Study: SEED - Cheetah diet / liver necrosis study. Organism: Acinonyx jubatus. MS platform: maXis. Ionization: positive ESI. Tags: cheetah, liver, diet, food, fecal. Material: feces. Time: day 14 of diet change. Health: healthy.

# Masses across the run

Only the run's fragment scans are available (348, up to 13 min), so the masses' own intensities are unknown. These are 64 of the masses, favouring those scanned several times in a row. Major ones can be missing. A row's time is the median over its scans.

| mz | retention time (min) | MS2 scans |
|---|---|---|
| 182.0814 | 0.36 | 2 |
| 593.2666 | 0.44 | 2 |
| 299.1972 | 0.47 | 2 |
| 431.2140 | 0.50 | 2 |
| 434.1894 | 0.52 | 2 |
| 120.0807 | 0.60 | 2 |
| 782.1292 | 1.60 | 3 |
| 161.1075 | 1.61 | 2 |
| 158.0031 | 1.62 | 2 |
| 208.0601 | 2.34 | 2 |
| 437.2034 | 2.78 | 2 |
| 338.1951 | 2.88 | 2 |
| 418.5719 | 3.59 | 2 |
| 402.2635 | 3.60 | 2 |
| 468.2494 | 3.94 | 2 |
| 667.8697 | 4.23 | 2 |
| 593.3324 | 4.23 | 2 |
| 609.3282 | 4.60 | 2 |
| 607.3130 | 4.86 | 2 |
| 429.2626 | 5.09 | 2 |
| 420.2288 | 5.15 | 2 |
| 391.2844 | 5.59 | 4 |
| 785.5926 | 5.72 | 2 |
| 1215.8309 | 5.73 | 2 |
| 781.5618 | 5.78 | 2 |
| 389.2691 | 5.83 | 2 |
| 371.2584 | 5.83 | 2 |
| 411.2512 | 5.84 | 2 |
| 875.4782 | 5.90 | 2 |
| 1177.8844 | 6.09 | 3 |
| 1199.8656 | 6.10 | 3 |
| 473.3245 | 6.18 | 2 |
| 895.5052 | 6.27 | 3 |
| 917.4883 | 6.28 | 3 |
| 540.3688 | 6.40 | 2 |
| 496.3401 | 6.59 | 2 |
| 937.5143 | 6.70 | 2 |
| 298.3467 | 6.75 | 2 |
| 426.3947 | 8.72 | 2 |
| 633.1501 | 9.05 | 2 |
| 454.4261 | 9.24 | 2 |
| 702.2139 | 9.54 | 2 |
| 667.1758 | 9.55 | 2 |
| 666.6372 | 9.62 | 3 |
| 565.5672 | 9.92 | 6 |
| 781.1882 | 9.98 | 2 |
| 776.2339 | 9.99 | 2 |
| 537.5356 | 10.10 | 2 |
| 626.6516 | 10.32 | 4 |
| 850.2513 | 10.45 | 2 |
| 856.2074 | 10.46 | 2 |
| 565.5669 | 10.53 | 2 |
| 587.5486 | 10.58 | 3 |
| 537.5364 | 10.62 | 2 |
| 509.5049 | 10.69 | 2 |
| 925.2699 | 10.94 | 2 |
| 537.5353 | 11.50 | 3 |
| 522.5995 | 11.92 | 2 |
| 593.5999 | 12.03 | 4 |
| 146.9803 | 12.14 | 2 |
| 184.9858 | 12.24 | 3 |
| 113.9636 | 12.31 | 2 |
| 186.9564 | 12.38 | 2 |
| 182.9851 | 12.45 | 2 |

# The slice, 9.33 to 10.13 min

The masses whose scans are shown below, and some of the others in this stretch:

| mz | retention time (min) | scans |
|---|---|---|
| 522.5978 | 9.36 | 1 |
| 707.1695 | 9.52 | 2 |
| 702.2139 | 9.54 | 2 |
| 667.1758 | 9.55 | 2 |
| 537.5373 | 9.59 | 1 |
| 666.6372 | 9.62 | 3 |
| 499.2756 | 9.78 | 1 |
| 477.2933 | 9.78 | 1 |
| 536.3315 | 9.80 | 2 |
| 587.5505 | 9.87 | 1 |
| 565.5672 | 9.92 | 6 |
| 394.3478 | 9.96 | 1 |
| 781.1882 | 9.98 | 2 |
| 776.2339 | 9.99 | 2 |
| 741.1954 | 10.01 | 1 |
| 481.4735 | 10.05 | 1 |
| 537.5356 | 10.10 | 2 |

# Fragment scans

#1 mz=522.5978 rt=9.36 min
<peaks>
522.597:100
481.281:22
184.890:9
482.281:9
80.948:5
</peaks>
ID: Composition C36H76N+; not identified further.

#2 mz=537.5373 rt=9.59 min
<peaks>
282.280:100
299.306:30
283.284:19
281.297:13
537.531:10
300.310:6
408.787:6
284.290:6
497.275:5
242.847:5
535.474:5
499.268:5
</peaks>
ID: [M+H]+ of C34H68N2O2; a weak lead is N-[2-(hexadecanoylamino)ethyl]hexadecanamide, CCCCCCCCCCCCCCCC(=O)NCCNC(=O)CCCCCCCCCCCCCCC or something close to it. Estimated probability 0.66. Class: Fatty Acyls. A better scan would help confirm this.
Assigned peaks: 537.531: C34H69N2O2+ precursor | 299.306: C18H39N2O+ | 282.280: C18H36NO+

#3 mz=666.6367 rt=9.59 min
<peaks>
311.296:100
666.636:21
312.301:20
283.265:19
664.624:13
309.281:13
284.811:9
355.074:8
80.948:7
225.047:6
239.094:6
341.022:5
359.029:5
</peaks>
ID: Ion formula probably C42H84NO4+. Estimated probability 0.64.
Assigned peaks: 666.636: C42H84NO4+ precursor | 311.296: C20H39O2+

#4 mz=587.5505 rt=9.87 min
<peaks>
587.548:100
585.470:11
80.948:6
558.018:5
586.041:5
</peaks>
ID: Composition C36H72N2NaO2+; not identified further. Another ion of the same compound would help confirm this.

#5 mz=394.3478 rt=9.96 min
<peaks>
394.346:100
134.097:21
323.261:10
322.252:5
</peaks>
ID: [M+H]+ of C28H43N, probably DODPA, CC(C)(C)CC(C)(C)c1ccc(Nc2ccc(C(C)(C)CC(C)(C)C)cc2)cc1. Estimated probability 0.70. Class: Benzene and substituted derivatives.
Chance of each structure for C28H43N [M+H]+: DODPA, CC(C)(C)CC(C)(C)c1ccc(Nc2ccc(C(C)(C)CC(C)(C)C)cc2)cc1 70% | CCCCCC(C)(C)c1ccc(Nc2ccc(C(C)(C)CCCCC)cc2)cc1 12% | CCC(C)(C)C(C)(C)c1ccc(Nc2ccc(C(C)(C)C(C)(C)CC)cc2)cc1 4% | not listed 14%
Assigned peaks: 394.346: C28H44N+ precursor | 323.261: C23H33N+• | 322.252: C23H32N+ (loss of C5H12) | 134.097: C9H12N+

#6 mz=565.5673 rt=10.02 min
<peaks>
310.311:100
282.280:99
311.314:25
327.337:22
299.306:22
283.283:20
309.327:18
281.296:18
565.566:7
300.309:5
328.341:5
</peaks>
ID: [M+H]+ of C36H72N2O2; probably N-[2-(hexadecanoylamino)ethyl]octadecanamide, CCCCCCCCCCCCCCCCCC(=O)NCCNC(=O)CCCCCCCCCCCCCCC or a near isomer. Estimated probability 0.73. Class: Fatty Acyls.
Assigned peaks: 565.566: C36H73N2O2+ precursor | 327.337: C20H43N2O+ | 310.311: C20H40NO+ | 309.327: C20H41N2+ | 299.306: C18H39N2O+ | 282.280: C18H36NO+ | 281.296: C18H37N2+

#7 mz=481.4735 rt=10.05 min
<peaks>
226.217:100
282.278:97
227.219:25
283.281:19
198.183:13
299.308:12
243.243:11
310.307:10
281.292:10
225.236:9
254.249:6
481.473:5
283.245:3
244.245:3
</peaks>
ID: Formula candidates: C30H61N2O2+, score 0.47.

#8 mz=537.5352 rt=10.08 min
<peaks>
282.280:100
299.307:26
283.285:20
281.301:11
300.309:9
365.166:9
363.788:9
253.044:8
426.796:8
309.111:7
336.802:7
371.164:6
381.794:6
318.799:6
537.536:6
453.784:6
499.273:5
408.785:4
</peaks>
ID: [M+H]+ of C34H68N2O2; a weak lead is N-[2-(hexadecanoylamino)ethyl]hexadecanamide, CCCCCCCCCCCCCCCC(=O)NCCNC(=O)CCCCCCCCCCCCCCC or something close to it. Estimated probability 0.64. Class: Fatty Acyls.
Assigned peaks: 537.536: C34H69N2O2+ precursor | 299.307: C18H39N2O+ | 282.280: C18H36NO+

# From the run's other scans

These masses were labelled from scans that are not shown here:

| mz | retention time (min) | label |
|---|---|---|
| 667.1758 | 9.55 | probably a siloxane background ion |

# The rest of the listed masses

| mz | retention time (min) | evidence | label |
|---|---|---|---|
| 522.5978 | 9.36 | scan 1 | probably C36H76N+ |
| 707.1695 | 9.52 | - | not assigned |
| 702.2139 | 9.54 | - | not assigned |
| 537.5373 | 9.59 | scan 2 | tentatively N-[2-(hexadecanoylamino)ethyl]hexadecanamide or an isomer, C34H68N2O2 [M+H]+, usually a lab contaminant |
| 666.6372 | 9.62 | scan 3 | tentatively C42H84NO4+ |
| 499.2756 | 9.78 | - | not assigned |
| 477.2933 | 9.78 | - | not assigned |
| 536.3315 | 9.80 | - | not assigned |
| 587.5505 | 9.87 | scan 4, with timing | probably [M+Na]+ of the molecule that gives 565.5672 (likely N-[2-(hexadecanoylamino)ethyl]octadecanamide or an isomer), usually a lab contaminant |
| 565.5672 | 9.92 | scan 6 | likely N-[2-(hexadecanoylamino)ethyl]octadecanamide or an isomer, C36H72N2O2 [M+H]+, usually a lab contaminant |
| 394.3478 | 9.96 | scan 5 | likely DODPA, C28H43N [M+H]+, usually a lab contaminant |
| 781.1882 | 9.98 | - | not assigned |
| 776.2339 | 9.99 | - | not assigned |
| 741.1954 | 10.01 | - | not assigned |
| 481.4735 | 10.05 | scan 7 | not assigned |
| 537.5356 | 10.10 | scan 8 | tentatively N-[2-(hexadecanoylamino)ethyl]hexadecanamide or an isomer, C34H68N2O2 [M+H]+, usually a lab contaminant |

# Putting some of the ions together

- At 9.92 min, 2 masses probably come from one molecule, likely N-[2-(hexadecanoylamino)ethyl]octadecanamide or an isomer (C36H72N2O2), usually a lab contaminant: 565.5672 [M+H]+ and 587.5505 [M+Na]+.